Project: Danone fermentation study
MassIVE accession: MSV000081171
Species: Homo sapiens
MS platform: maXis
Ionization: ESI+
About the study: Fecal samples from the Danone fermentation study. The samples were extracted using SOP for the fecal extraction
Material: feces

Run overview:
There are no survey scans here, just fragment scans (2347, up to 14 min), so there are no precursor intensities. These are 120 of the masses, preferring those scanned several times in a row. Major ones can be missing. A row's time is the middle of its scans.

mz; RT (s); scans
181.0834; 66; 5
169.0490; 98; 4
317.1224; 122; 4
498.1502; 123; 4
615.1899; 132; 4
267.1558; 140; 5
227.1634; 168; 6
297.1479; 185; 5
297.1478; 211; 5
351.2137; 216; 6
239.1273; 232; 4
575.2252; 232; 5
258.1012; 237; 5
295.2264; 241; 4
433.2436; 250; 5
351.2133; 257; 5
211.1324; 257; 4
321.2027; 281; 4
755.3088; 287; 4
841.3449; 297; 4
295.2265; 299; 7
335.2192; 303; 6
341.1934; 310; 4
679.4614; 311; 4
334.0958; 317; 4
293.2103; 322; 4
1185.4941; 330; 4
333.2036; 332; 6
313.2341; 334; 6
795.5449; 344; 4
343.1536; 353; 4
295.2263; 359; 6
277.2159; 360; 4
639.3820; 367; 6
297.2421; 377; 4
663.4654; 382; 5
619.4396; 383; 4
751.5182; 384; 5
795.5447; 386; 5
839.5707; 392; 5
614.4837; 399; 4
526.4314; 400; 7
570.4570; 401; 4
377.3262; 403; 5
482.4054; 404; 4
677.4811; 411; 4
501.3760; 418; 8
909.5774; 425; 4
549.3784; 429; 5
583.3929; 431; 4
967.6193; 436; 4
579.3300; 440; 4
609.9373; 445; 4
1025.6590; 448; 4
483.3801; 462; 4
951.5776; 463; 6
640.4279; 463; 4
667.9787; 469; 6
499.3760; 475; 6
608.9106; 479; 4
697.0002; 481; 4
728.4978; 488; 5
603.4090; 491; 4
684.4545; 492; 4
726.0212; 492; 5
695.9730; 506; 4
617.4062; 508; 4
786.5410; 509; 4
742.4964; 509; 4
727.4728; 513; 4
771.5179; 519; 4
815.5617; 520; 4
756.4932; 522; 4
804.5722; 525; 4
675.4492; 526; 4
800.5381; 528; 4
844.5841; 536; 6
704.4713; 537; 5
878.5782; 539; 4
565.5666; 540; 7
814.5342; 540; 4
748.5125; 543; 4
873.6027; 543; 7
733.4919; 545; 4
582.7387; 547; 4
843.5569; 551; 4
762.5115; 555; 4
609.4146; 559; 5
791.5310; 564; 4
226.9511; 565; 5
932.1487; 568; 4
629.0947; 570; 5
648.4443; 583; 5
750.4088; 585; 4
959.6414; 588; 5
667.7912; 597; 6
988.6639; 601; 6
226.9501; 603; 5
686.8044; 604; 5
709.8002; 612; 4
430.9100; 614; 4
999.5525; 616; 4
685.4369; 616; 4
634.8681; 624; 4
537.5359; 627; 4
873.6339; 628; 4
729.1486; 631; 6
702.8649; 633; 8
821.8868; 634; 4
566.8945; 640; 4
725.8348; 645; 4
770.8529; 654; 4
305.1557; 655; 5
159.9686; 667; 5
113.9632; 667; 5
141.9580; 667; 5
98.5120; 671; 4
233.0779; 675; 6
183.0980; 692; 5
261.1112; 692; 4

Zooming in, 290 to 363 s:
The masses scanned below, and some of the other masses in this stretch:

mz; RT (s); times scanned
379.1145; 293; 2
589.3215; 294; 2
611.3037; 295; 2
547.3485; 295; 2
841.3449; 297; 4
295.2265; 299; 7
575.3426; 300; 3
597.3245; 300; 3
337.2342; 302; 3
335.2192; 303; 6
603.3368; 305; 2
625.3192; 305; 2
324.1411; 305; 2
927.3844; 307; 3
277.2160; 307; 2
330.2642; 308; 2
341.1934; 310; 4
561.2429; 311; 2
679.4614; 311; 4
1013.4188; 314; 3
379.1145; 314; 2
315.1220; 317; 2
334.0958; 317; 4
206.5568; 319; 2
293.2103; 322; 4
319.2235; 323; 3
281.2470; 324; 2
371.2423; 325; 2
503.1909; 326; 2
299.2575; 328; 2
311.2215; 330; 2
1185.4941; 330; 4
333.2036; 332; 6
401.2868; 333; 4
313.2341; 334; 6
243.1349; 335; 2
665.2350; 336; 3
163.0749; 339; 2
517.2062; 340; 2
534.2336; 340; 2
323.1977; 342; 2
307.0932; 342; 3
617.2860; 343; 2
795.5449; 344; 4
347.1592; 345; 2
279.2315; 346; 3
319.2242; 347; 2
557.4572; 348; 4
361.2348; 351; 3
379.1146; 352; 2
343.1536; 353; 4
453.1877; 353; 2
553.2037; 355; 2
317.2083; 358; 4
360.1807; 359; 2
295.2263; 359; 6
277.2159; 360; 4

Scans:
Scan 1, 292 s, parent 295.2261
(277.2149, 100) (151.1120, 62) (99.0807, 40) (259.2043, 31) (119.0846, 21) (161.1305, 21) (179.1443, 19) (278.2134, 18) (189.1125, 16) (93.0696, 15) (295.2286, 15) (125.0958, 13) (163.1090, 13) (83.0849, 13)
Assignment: The ion is C18H31O3+.
Fragment ions:
- 295.2286: C18H31O3+ (precursor)
- 277.2149: C18H29O2+ loss of H2O
- 259.2043: C18H27O+ loss of 2 H2O
- 151.1120: C10H15O+
- 125.0958: C8H13O+
- 119.0846: C9H11+
- 99.0807: C6H11O+
- 93.0696: C7H9+
- 83.0849: C6H11+

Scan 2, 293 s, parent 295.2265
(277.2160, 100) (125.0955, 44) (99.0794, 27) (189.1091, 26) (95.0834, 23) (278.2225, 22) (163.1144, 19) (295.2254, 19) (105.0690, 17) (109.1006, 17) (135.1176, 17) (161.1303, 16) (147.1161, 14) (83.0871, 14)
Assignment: The ion is C18H31O3+.
Fragment ions:
- 295.2254: C18H31O3+ (precursor)
- 278.2225: C18H30O2+•
- 277.2160: C18H29O2+ loss of H2O
- 147.1161: C11H15+
- 125.0955: C8H13O+
- 109.1006: C8H13+
- 105.0690: C8H9+
- 99.0794: C6H11O+

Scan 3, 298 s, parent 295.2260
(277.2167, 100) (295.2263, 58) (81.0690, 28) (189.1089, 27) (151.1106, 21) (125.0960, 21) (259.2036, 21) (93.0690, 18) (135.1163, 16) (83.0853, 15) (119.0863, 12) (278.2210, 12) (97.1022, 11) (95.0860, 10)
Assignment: The ion is C18H31O3+.
Fragment ions:
- 295.2263: C18H31O3+ (precursor)
- 277.2167: C18H29O2+ loss of H2O
- 259.2036: C18H27O+ loss of 2 H2O
- 151.1106: C10H15O+
- 135.1163: C10H15+
- 125.0960: C8H13O+
- 95.0860: C7H11+
- 93.0690: C7H9+
- 83.0853: C6H11+
- 81.0690: C6H9+

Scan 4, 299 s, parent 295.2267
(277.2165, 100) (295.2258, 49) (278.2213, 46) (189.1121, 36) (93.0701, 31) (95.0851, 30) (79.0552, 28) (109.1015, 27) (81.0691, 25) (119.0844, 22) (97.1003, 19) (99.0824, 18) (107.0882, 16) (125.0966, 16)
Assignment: The ion is C18H31O3+.
Fragment ions:
- 295.2258: C18H31O3+ (precursor)
- 277.2165: C18H29O2+ loss of H2O
- 125.0966: C8H13O+
- 119.0844: C9H11+
- 109.1015: C8H13+
- 97.1003: C7H13+
- 95.0851: C7H11+
- 93.0701: C7H9+
- 81.0691: C6H9+

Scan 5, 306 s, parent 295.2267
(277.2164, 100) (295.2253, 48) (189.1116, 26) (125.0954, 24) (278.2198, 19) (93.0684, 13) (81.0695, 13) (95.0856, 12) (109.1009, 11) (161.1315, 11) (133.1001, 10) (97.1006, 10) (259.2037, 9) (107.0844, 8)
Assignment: The ion is C18H31O3+.
Fragment ions:
- 295.2253: C18H31O3+ (precursor)
- 277.2164: C18H29O2+ loss of H2O
- 259.2037: C18H27O+ loss of 2 H2O
- 161.1315: C12H17+
- 133.1001: C10H13+
- 125.0954: C8H13O+
- 109.1009: C8H13+
- 107.0844: C8H11+
- 97.1006: C7H13+
- 95.0856: C7H11+
- 81.0695: C6H9+

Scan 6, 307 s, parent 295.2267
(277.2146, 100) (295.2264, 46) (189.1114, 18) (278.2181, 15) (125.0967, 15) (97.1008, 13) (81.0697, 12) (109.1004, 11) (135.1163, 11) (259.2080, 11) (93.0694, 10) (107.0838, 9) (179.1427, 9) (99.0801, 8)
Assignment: The ion is C18H31O3+.
Fragment ions:
- 295.2264: C18H31O3+ (precursor)
- 277.2146: C18H29O2+ loss of H2O
- 179.1427: C12H19O+
- 135.1163: C10H15+
- 109.1004: C8H13+
- 99.0801: C6H11O+
- 97.1008: C7H13+
- 93.0694: C7H9+
- 81.0697: C6H9+

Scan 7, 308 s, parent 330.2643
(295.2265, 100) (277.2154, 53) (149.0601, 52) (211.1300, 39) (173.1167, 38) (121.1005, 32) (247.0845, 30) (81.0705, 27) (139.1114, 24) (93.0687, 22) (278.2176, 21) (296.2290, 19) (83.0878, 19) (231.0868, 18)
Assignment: The ion is C18H36NO4+.
Fragment ions:
- 295.2265: C18H31O3+ loss of H2O + NH3
- 277.2154: C18H29O2+ loss of 2 H2O + NH3
- 173.1167: C9H17O3+
- 149.0601: C9H9O2+
- 139.1114: C9H15O+
- 121.1005: C9H13+
- 93.0687: C7H9+
- 81.0705: C6H9+

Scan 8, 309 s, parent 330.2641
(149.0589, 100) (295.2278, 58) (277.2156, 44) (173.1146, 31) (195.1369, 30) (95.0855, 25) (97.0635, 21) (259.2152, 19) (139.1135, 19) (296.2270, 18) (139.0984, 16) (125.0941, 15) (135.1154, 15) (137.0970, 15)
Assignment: The ion is C18H36NO4+.

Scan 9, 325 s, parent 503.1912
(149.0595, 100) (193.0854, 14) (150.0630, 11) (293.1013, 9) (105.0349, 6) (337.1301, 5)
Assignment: Likely formula C26H30O10 ([M+H]+, ion C26H31O10+).
Fragment ions:
- 293.1013: C15H17O6+
- 193.0854: C11H13O3+
- 149.0595: C9H9O2+
Ranked candidates for C26H30O10 [M+H]+:
- O=C(CCC(=O)OCCOCCOC(=O)c1ccccc1)OCCOCCOC(=O)c1ccccc1 (in silico), p=0.22
- something else, p=0.78

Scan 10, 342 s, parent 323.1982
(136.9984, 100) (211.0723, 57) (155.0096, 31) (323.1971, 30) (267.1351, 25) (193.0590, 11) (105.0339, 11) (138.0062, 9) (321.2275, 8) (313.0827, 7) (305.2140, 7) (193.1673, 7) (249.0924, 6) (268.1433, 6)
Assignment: Best ion formula, uncertain: C15H32O5P+. A better scan would help confirm this.
Fragment ions:
- 323.1971: C15H32O5P+ (precursor)
- 267.1351: C11H24O5P+ loss of C4H8
- 211.0723: C7H16O5P+
- 155.0096: C3H8O5P+
- 136.9984: C3H6O4P+
- 105.0339: C7H5O+
Ranked candidates for C15H31O5P [M+H]+:
- (1-dodecoxy-1-oxopropan-2-yl)phosphonic acid, CCCCCCCCCCCCOC(=O)C(C)P(=O)(O)O, p=0.16
- butyl 3-dibutoxyphosphorylpropanoate, CCCCOC(=O)CCP(=O)(OCCCC)OCCCC, p=0.04
- (3-dodecoxy-3-oxopropyl)phosphonic acid, CCCCCCCCCCCCOC(=O)CCP(=O)(O)O, p=0.03
- butyl 3-[bis[(2-methylpropan-2-yl)oxy]phosphoryl]propanoate, CCCCOC(=O)CCP(=O)(OC(C)(C)C)OC(C)(C)C, p=0.03
- something else, p=0.74

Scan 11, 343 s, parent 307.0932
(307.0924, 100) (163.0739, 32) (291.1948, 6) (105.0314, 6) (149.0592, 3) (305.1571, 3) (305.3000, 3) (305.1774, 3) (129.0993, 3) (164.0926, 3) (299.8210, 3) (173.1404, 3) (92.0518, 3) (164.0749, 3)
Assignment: Best ion formula, uncertain: C17H16NaO4+. A better scan would help confirm this.

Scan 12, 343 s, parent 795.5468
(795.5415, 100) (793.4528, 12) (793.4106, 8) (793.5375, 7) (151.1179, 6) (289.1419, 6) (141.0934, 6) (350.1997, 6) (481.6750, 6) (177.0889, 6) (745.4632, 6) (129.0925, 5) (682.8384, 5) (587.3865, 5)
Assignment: Best ion formula, uncertain: C39H80NaO14+. Another ion of the same compound would help confirm this.

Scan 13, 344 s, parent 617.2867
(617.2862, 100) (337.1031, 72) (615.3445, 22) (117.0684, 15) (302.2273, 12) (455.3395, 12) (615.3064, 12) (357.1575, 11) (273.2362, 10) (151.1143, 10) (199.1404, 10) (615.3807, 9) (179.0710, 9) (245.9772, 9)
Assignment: Best ion formula, uncertain: C38H42NaO6+. Another ion of the same compound would help confirm this.

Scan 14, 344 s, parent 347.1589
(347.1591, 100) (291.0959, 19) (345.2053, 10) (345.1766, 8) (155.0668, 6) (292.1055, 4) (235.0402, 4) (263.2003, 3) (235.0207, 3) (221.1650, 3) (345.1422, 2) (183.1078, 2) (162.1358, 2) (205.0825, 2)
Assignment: Best ion formula, uncertain: C14H29NaO6P+. A better scan would help confirm this.

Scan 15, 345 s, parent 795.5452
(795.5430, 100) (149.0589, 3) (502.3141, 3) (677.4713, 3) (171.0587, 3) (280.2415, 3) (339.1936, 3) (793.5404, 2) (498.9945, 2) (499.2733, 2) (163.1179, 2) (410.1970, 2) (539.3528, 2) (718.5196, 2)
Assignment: Best ion formula, uncertain: C39H80NaO14+. Another ion of the same compound would help confirm this.

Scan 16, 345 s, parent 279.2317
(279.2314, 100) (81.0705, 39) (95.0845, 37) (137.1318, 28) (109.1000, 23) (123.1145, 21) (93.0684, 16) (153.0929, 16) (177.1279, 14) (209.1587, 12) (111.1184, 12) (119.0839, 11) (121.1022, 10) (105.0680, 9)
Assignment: The ion is C18H31O2+.

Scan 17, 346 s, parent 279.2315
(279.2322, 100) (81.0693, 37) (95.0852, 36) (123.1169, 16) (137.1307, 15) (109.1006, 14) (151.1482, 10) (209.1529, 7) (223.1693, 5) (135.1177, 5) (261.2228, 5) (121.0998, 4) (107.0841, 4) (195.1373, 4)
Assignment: Probably FA 18:3, C18H30O2, as [M+H]+.
Fragment ions:
- 279.2322: C18H31O2+ (precursor)
- 223.1693: C14H23O2+ loss of C4H8
- 209.1529: C13H21O2+ loss of C5H10
- 195.1373: C12H19O2+ loss of C6H12
- 151.1482: C11H19+
- 123.1169: C9H15+
- 109.1006: C8H13+
- 95.0852: C7H11+
- 81.0693: C6H9+

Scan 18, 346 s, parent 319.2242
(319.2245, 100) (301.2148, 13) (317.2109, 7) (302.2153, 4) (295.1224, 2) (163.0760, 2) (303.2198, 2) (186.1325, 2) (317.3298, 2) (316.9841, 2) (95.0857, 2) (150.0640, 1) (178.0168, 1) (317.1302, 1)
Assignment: Best ion formula, uncertain: C18H32NaO3+. A better scan would help confirm this.

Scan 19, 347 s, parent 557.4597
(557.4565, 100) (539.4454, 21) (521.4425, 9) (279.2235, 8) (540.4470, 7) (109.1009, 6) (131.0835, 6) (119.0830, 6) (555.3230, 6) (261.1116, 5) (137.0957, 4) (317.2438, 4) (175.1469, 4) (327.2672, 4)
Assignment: Best ion formula, uncertain: C36H61O4+. A better scan would help confirm this.

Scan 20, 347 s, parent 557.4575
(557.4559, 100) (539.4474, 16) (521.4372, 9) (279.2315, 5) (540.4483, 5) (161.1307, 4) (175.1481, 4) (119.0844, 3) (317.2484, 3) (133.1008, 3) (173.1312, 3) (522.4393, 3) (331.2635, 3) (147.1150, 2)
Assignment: Best ion formula, uncertain: C36H61O4+.
Fragment ions:
- 557.4559: C36H61O4+ (precursor)
- 539.4474: C36H59O3+ loss of H2O
- 331.2635: C22H35O2+
- 317.2484: C21H33O2+
- 279.2315: C18H31O2+
- 175.1481: C13H19+
- 173.1312: C13H17+
- 133.1008: C10H13+
- 119.0844: C9H11+

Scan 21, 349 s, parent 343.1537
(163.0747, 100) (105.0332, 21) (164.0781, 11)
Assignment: Likely Di(propylene glycol) dibenzoate, CC(COCC(C)OC(=O)c1ccccc1)OC(=O)c1ccccc1 or a close isomer (C20H22O5, [M+H]+). Class: Benzene and substituted derivatives.
Fragment ions:
- 163.0747: C10H11O2+
- 105.0332: C7H5O+
Ranked candidates for C20H22O5 [M+H]+:
- Di(propylene glycol) dibenzoate, CC(COCC(C)OC(=O)c1ccccc1)OC(=O)c1ccccc1, p=0.34
- 2-(2-benzoyloxypropoxy)propyl benzoate, CC(COC(=O)c1ccccc1)OCC(C)OC(=O)c1ccccc1, p=0.11
- 3-(3-benzoyloxypropoxy)propyl benzoate, O=C(OCCCOCCCOC(=O)c1ccccc1)c1ccccc1, p=0.10
- 2-(1-benzoyloxypropan-2-yloxy)propyl benzoate, CC(COC(=O)c1ccccc1)OC(C)COC(=O)c1ccccc1, p=0.09
- something else, p=0.36

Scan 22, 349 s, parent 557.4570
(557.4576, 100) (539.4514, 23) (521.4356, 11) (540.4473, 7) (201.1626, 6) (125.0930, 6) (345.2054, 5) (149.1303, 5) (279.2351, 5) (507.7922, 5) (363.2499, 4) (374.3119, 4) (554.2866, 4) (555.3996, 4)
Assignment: Best ion formula, uncertain: C36H61O4+.

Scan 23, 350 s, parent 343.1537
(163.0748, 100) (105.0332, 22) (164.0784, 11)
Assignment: Likely Di(propylene glycol) dibenzoate, CC(COCC(C)OC(=O)c1ccccc1)OC(=O)c1ccccc1 or a close isomer (C20H22O5, [M+H]+).
Fragment ions:
- 163.0748: C10H11O2+
- 105.0332: C7H5O+
Ranked candidates for C20H22O5 [M+H]+:
- Di(propylene glycol) dibenzoate, CC(COCC(C)OC(=O)c1ccccc1)OC(=O)c1ccccc1, p=0.34
- 2-(2-benzoyloxypropoxy)propyl benzoate, CC(COC(=O)c1ccccc1)OCC(C)OC(=O)c1ccccc1, p=0.11
- 3-(3-benzoyloxypropoxy)propyl benzoate, O=C(OCCCOCCCOC(=O)c1ccccc1)c1ccccc1, p=0.10
- 2-(1-benzoyloxypropan-2-yloxy)propyl benzoate, CC(COC(=O)c1ccccc1)OC(C)COC(=O)c1ccccc1, p=0.09
- something else, p=0.36

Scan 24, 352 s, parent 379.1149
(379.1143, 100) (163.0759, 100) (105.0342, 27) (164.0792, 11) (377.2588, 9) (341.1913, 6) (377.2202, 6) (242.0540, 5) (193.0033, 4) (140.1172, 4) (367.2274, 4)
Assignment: Best ion formula, uncertain: C20H20NaO6+. A better scan would help confirm this.
Fragment ions:
- 379.1143: C20H20NaO6+ (precursor)
- 163.0759: C10H11O2+
- 105.0342: C7H5O+

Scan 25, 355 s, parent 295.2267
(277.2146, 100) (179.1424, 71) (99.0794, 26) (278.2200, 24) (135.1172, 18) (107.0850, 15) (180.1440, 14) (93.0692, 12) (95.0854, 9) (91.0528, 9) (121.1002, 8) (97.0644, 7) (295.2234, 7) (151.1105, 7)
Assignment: [M+H]+ of C18H30O3. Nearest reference: FA 18:3;O; the fit is partial.
Fragment ions:
- 295.2234: C18H31O3+ (precursor)
- 277.2146: C18H29O2+ loss of H2O
- 179.1424: C12H19O+
- 151.1105: C10H15O+
- 135.1172: C10H15+
- 121.1002: C9H13+
- 107.0850: C8H11+
- 99.0794: C6H11O+
- 97.0644: C6H9O+
- 95.0854: C7H11+
- 93.0692: C7H9+

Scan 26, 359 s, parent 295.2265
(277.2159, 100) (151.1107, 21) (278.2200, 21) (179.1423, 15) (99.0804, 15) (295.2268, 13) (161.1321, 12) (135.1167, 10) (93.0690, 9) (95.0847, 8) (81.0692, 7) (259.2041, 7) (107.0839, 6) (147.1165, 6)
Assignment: C18H30O3, [M+H]+: FA 18:3;O or an isomer (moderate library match). The places of the oxygens and of any double bond are not determined.
Fragment ions:
- 295.2268: C18H31O3+ (precursor)
- 277.2159: C18H29O2+ loss of H2O
- 259.2041: C18H27O+ loss of 2 H2O
- 179.1423: C12H19O+
- 161.1321: C12H17+
- 151.1107: C10H15O+
- 147.1165: C11H15+
- 135.1167: C10H15+
- 99.0804: C6H11O+
- 95.0847: C7H11+
- 93.0690: C7H9+
- 81.0692: C6H9+

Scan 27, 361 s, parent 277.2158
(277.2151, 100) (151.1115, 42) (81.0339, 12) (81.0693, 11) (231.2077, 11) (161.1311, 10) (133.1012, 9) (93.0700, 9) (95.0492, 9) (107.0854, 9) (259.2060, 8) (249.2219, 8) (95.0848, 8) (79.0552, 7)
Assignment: Appears at about the same time as scan 25, and the two masses fit one molecule, C18H30O3, as [M+H]+ there and [M+H-H2O]+ here. That would make the ion C18H29O2+.
Fragment ions:
- 277.2151: C18H29O2+ (precursor)
- 259.2060: C18H27O+ loss of H2O
- 249.2219: C17H29O+ loss of CO
- 161.1311: C12H17+
- 151.1115: C10H15O+
- 133.1012: C10H13+
- 107.0854: C8H11+
- 95.0848: C7H11+
- 95.0492: C6H7O+
- 93.0700: C7H9+
- 81.0693: C6H9+
- 81.0339: C5H5O+

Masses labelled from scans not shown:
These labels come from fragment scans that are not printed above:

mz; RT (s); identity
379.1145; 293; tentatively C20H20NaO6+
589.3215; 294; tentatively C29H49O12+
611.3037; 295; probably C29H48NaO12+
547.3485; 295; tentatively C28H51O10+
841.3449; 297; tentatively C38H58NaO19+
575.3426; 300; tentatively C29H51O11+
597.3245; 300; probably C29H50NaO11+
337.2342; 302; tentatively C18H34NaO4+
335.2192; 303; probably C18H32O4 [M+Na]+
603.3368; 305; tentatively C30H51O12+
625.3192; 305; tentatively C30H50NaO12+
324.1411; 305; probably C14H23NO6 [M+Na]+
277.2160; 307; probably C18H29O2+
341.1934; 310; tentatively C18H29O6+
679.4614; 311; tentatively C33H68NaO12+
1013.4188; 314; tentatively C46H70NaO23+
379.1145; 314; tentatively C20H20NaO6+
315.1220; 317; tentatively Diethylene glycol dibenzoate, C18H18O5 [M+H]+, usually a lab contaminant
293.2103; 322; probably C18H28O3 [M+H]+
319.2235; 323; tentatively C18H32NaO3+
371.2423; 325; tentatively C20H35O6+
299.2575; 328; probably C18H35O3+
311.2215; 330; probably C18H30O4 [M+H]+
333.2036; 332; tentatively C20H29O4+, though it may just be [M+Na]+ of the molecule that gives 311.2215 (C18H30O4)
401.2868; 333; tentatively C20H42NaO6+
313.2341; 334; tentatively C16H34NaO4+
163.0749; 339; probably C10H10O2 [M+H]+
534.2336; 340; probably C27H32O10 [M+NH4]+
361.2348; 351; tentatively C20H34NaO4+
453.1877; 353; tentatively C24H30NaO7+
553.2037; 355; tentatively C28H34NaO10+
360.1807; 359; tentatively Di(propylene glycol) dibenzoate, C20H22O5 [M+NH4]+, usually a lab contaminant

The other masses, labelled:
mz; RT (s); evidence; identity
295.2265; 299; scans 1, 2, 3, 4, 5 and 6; C18H31O3+
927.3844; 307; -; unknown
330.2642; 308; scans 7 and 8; C18H36NO4+
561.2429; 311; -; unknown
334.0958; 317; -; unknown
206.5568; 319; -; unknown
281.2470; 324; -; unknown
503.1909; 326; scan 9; probably C26H30O10 [M+H]+
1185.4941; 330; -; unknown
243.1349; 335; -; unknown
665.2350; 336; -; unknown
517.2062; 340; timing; probably [M+H]+ of the molecule that gives 534.2336 (C27H32O10)
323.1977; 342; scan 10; tentatively C15H32O5P+
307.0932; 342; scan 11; tentatively C17H16NaO4+
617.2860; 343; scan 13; tentatively C38H42NaO6+
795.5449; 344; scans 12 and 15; tentatively C39H80NaO14+
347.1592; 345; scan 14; tentatively C14H29NaO6P+
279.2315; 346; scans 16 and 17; likely FA 18:3, C18H30O2 [M+H]+
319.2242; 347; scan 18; tentatively C18H32NaO3+
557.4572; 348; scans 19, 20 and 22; tentatively C36H61O4+
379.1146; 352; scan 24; tentatively C20H20NaO6+
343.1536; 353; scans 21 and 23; likely Di(propylene glycol) dibenzoate or an isomer, C20H22O5 [M+H]+, usually a lab contaminant
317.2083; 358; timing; probably [M+Na]+ of the molecule that gives 295.2263 (tentatively FA 18:3;O or an isomer)
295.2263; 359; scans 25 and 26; tentatively FA 18:3;O or an isomer, C18H30O3 [M+H]+
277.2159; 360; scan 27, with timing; probably [M+H-H2O]+ of the molecule that gives 295.2263 (tentatively FA 18:3;O or an isomer)

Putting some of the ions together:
- At 340 s, 2 masses probably come from one molecule, C27H32O10: 534.2336 [M+NH4]+ and 517.2062 [M+H]+.
- At 359 s, 3 masses probably come from one molecule, tentatively FA 18:3;O or an isomer (C18H30O3): 295.2263 [M+H]+, 317.2083 [M+Na]+ and 277.2159 [M+H-H2O]+.